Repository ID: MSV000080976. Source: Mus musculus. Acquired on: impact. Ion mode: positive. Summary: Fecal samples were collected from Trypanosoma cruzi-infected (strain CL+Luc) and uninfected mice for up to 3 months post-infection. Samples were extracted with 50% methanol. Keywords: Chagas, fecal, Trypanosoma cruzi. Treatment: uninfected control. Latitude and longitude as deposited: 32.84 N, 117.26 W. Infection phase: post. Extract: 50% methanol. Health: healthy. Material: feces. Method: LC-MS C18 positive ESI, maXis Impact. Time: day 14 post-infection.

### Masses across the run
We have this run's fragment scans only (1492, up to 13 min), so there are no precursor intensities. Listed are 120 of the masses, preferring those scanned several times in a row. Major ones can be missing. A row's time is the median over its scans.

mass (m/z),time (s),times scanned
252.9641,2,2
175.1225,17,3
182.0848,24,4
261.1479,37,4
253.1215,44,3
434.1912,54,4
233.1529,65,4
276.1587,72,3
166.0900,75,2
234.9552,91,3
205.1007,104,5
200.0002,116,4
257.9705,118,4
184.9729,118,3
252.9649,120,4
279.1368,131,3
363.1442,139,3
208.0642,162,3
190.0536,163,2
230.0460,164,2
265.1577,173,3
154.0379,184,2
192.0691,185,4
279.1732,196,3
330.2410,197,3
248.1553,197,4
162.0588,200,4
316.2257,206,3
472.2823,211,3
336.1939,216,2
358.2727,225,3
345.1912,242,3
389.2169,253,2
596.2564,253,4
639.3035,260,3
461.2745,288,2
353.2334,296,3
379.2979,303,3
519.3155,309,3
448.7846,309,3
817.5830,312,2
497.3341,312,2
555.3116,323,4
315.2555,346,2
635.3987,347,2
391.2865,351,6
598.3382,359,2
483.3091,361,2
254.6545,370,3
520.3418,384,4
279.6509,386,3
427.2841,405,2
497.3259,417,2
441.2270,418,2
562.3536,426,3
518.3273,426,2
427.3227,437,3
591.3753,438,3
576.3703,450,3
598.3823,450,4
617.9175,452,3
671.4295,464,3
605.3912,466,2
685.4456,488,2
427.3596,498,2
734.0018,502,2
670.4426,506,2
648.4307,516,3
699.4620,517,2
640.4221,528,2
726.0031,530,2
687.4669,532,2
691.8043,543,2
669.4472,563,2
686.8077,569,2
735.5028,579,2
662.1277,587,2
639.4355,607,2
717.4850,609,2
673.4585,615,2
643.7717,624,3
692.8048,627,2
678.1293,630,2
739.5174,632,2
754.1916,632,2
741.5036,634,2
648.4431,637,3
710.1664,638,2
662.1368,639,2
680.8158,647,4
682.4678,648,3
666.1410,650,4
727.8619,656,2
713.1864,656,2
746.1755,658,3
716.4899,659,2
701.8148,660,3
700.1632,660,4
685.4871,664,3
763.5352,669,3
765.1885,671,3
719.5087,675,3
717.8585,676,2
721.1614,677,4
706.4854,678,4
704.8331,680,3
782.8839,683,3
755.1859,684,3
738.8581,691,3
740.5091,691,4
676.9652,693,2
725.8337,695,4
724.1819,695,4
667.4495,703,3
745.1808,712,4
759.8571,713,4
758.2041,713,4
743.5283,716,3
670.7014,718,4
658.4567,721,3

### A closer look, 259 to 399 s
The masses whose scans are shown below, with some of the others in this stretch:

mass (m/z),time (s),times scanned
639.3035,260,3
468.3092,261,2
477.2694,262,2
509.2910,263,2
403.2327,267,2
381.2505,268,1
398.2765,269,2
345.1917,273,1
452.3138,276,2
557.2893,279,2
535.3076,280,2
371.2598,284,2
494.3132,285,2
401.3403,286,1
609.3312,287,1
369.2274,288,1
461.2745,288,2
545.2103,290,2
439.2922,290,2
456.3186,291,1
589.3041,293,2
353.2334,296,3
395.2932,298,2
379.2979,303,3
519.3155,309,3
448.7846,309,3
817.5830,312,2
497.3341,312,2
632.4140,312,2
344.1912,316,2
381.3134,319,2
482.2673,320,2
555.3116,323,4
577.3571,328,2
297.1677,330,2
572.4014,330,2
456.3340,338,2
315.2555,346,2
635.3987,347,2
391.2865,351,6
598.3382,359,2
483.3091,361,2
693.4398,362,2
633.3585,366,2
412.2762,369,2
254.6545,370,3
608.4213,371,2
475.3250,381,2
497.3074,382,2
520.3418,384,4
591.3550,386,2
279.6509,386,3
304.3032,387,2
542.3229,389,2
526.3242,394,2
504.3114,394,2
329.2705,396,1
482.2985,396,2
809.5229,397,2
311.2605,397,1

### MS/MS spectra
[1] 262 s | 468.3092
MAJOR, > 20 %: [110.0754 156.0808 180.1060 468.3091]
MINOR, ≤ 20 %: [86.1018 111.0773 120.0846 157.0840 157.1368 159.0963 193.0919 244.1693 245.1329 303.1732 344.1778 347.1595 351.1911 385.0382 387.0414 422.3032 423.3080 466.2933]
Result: C24H42N3O6+; most likely C24H41N3O6 as [M+H]+. No structure assigned. A better scan would help confirm this. Confidence 0.74.

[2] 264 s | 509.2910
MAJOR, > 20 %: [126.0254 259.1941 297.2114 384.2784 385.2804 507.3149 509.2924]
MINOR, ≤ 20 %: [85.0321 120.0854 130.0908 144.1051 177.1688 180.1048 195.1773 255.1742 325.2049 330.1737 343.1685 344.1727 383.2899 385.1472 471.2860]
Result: C23H45N2O8S+; most likely C23H44N2O8S as [M+H]+. No structure assigned. Confidence 0.88. Class: Fatty Acyls. A better scan would help confirm this.
Chance of each structure for C23H44N2O8S [M+H]+:
- C[N+](C)(C)CC(CC(=O)[O-])OC(=O)CCCCCCCCCCCCC(=O)NCCS(=O)(=O)O (in silico) (0.18)
- not listed (0.82)

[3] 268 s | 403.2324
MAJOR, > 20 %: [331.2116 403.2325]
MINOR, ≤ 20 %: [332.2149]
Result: C18H36NaO8+; most likely C18H36O8 as [M+Na]+. No structure assigned. Confidence 0.85.

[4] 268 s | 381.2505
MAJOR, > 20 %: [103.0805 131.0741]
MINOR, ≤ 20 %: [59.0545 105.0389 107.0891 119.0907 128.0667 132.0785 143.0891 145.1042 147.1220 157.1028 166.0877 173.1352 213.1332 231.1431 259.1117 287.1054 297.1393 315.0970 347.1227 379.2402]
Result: Appears at about the same time as scan 3, and together they fit one molecule, C18H36O8, as [M+Na]+ there and [M+H]+ here. So this ion is probably C18H37O8+.

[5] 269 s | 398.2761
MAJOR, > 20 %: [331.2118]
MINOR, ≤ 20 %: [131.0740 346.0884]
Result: Elutes with scan 3, and together they fit one molecule, C18H36O8, as [M+Na]+ there and [M+NH4]+ here. The ion is then C18H40NO8+.

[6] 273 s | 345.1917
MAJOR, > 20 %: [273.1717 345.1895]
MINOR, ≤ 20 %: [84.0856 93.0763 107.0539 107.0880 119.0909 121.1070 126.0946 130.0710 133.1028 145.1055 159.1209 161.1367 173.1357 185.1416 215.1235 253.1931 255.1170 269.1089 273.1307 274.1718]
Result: C15H30NaO7+; most likely C15H30O7 as [M+Na]+. No structure assigned. A better scan would help confirm this. Confidence 0.74.
Chance of each structure for C15H30O7 [M+Na]+:
- CC(O)COC(C)COC(C)COC(C)COCCC(=O)O (0.16)
- CC(O)COC(C)COC(C)COC(C)COC(C)C(=O)O (in silico) (0.09)
- CCCCOCCOCCOCCOCCOCCC(=O)O (0.05)
- not listed (0.70)

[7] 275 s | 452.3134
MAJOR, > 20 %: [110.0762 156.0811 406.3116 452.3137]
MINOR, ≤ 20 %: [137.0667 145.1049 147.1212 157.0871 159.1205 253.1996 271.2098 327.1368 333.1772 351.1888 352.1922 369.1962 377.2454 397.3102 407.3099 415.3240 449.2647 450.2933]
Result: Assigned product ions: 406.3116 C23H40N3O3+, 377.2454 C21H33N2O4+, 156.0811 C11H10N+. Tentative composition C24H42N3O5+.

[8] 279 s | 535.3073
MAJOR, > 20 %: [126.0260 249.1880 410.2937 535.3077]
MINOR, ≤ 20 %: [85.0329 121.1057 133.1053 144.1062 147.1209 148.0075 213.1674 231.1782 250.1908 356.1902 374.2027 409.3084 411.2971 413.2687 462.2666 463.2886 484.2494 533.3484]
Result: Tentative composition C25H47N2O8S+. Confidence 0.64.
Chance of each structure for C25H46N2O8S [M+H]+:
- C[N+](C)(C)CC(CC(=O)[O-])OC(=O)CCCCCCCC=CCCCCCC(=O)NCCS(=O)(=O)O (in silico) (0.22)
- not listed (0.78)

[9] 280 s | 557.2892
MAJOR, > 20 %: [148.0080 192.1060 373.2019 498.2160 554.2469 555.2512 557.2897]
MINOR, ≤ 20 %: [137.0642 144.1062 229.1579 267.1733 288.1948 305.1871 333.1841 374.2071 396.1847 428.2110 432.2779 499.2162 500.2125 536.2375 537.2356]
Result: C25H46N2NaO8S+; most likely C25H46N2O8S as [M+Na]+. No structure assigned. This ion alone may not settle the call. Confidence 0.72.

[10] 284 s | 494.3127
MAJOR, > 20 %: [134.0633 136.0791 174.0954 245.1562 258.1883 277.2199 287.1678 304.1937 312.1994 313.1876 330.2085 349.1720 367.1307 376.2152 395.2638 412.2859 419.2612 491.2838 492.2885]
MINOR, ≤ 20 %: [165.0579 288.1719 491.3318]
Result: Tentative composition C27H44NO7+. This spectrum alone may not be enough to confirm it.

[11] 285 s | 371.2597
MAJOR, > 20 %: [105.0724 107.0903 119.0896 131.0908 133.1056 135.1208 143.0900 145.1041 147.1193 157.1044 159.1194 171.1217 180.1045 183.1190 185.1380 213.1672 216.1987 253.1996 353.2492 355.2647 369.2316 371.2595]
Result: The ion is C24H35O3+. Much of the strong signal is not assigned to this ion.

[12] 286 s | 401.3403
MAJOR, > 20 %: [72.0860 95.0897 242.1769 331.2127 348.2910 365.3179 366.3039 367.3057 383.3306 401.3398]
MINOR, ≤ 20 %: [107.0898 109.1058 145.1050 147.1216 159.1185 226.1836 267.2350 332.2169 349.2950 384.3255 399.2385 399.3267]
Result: Assigned product ions: 383.3306 C22H43N2O3+, 366.3039 C22H40NO3+, 365.3179 C22H41N2O2+, 348.2910 C22H38NO2+. C22H45N2O4+; most likely C22H44N2O4 as [M+H]+. No structure assigned.

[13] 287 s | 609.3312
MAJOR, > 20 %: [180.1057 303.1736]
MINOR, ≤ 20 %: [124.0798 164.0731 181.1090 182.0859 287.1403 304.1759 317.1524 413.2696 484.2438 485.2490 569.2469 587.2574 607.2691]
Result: C33H45N4O7+; most likely C33H44N4O7 as [M+H]+. No structure assigned.

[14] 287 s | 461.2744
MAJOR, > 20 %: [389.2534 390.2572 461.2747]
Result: C21H42NaO9+; most likely C21H42O9 as [M+Na]+. No structure assigned. Confidence 0.78.
Chance of each structure for C21H42O9 [M+Na]+:
- CC(O)COC(C)COC(C)COC(C)COC(C)COC(C)COCCC(=O)O (0.24)
- CC(O)COC(C)COC(C)COC(C)COC(C)COC(C)COC(C)C(=O)O (in silico) (0.11)
- not listed (0.65)

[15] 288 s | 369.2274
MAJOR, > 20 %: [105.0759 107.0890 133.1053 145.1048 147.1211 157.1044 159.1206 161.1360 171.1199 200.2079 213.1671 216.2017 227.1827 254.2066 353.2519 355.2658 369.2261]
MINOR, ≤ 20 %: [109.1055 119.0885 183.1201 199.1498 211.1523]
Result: The ion is C18H34NaO6+. This ion alone may not settle the call. Much of the strong signal is not assigned to this ion.

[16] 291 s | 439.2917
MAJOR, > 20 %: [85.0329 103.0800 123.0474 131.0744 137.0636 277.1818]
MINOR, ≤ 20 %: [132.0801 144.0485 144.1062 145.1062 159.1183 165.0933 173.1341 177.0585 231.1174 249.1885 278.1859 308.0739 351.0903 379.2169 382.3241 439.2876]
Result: Appears at about the same time as scan 14, and together they fit one molecule, C21H42O9, as [M+Na]+ there and [M+H]+ here. That would make the ion C21H43O9+.

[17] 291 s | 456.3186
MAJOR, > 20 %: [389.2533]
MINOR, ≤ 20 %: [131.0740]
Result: Elutes with scan 14, and together they fit one molecule, C21H42O9, as [M+Na]+ there and [M+NH4]+ here. That would make the ion C21H46NO9+.

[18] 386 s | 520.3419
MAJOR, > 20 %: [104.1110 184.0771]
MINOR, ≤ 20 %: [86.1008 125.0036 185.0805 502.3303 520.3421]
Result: Assigned product ions: 502.3303 C26H49NO6P+, 184.0771 C12H10NO+. C26H50NO7P, seen as [M+H]+: LPC 18:2. The chain is known only by its carbons and double bonds. Belongs to lysophosphatidylcholine.

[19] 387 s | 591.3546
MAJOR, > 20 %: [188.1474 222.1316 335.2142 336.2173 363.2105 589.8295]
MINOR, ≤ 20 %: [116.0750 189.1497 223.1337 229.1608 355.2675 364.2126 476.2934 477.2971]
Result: Tentative composition C34H47N4O5+. Confidence 0.63.

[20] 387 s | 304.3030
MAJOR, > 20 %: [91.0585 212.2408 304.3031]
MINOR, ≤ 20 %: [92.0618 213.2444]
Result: [M]+ of C21H38N: Benzododecinium, CCCCCCCCCCCC[N+](C)(C)Cc1ccccc1, or an isomer much like it.

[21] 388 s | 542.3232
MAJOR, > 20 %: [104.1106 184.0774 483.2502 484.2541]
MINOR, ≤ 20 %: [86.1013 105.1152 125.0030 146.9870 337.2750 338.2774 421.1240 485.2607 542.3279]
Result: Elutes with scan 18, and together they fit one molecule, C26H50NO7P, as [M+H]+ there and [M+Na]+ here. So this ion is probably C26H50NNaO7P+.

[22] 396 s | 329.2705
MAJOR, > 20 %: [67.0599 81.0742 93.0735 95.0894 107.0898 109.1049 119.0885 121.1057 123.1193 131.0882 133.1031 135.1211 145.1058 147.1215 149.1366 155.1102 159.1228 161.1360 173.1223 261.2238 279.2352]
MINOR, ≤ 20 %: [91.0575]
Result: Fragments: 279.2352 C18H31O2+, 261.2238 C18H29O+, 133.1031 C10H13+. The ion is C19H37O4+. Much of the strong signal is not assigned to this ion.

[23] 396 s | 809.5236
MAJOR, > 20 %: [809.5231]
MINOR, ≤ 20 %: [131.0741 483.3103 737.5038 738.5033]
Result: C39H78NaO15+; most likely C39H78O15 as [M+Na]+. No structure assigned. This ion alone may not settle the call. Confidence 0.71.

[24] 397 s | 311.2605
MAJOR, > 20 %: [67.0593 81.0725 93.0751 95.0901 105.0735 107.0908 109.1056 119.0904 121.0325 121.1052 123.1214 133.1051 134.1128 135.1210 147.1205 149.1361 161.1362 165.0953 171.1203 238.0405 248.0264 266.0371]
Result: Tentative composition C19H35O3+. Much of the strong signal is not assigned to this ion.

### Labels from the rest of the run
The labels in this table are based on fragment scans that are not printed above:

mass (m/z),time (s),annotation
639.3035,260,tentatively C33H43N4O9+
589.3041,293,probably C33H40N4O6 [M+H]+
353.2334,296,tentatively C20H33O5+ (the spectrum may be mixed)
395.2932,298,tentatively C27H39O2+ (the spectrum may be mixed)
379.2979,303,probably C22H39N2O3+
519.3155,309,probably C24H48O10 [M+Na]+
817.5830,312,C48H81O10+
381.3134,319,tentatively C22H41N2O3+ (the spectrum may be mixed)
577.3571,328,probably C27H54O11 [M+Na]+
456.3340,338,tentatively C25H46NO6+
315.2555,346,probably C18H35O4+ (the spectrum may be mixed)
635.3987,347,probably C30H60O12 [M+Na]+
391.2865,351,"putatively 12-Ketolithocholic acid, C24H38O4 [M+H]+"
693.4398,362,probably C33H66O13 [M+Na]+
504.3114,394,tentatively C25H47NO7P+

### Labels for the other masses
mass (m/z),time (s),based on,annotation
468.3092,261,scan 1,probably C24H41N3O6 [M+H]+
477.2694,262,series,"likely a PEG-type polymer or detergent, in a series with steps of C2H4O"
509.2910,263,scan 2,probably C23H44N2O8S [M+H]+
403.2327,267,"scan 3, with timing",probably [M+Na]+ of the molecule that gives 398.2765 (C18H36O8)
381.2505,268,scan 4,tentatively C18H37O8+ (the spectrum may be mixed)
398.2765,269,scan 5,probably C18H36O8 [M+NH4]+
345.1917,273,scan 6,"probably C15H30O7 [M+Na]+, in a PEG-type series, so probably a contaminant"
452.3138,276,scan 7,tentatively C24H42N3O5+
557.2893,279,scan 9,probably C25H46N2O8S [M+Na]+
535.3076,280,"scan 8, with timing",probably [M+H]+ of the molecule that gives 557.2893 (C25H46N2O8S)
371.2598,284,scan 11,probably C24H35O3+ (the spectrum may be mixed)
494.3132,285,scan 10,tentatively C27H44NO7+
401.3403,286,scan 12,probably C22H44N2O4 [M+H]+
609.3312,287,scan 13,probably C33H44N4O7 [M+H]+
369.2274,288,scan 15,probably C18H34NaO6+ (the spectrum may be mixed)
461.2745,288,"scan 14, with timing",probably [M+Na]+ of the molecule that gives 456.3186 (C21H42O9)
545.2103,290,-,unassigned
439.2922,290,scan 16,tentatively C21H43O9+ (the spectrum may be mixed)
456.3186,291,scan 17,probably C21H42O9 [M+NH4]+
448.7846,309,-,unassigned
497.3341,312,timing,probably [M+H]+ of the molecule that gives 519.3155 (C24H48O10)
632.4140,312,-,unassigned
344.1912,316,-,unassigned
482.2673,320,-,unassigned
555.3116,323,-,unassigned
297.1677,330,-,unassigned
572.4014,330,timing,probably [M+NH4]+ of the molecule that gives 577.3571 (C27H54O11)
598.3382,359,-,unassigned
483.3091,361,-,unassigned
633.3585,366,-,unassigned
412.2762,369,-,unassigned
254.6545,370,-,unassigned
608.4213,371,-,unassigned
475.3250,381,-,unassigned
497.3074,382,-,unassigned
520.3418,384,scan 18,"putatively LPC 18:2, C26H50NO7P [M+H]+"
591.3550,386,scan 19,tentatively C34H47N4O5+
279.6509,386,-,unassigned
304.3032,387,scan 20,"likely Benzododecinium or an isomer, C21H38N [M]+, usually a lab contaminant"
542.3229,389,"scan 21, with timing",probably [M+Na]+ of the molecule that gives 520.3418 (putatively LPC 18:2)
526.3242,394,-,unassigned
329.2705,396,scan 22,probably C19H37O4+ (the spectrum may be mixed)
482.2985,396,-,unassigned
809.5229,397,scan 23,probably C39H78O15 [M+Na]+
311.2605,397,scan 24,tentatively C19H35O3+ (the spectrum may be mixed)

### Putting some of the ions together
- At 269 s, 2 masses probably come from one molecule, C18H36O8: 398.2765 [M+NH4]+ and 403.2327 [M+Na]+.
- At 279 s, 2 masses probably come from one molecule, C25H46N2O8S: 557.2893 [M+Na]+ and 535.3076 [M+H]+.
- At 291 s, 2 masses probably come from one molecule, C21H42O9: 456.3186 [M+NH4]+ and 461.2745 [M+Na]+.
- At 309 s, 2 masses probably come from one molecule, C24H48O10: 519.3155 [M+Na]+ and 497.3341 [M+H]+.
- At 328 s, 2 masses probably come from one molecule, C27H54O11: 577.3571 [M+Na]+ and 572.4014 [M+NH4]+.
- At 384 s, 2 masses probably come from one molecule, putatively LPC 18:2 (C26H50NO7P): 520.3418 [M+H]+ and 542.3229 [M+Na]+.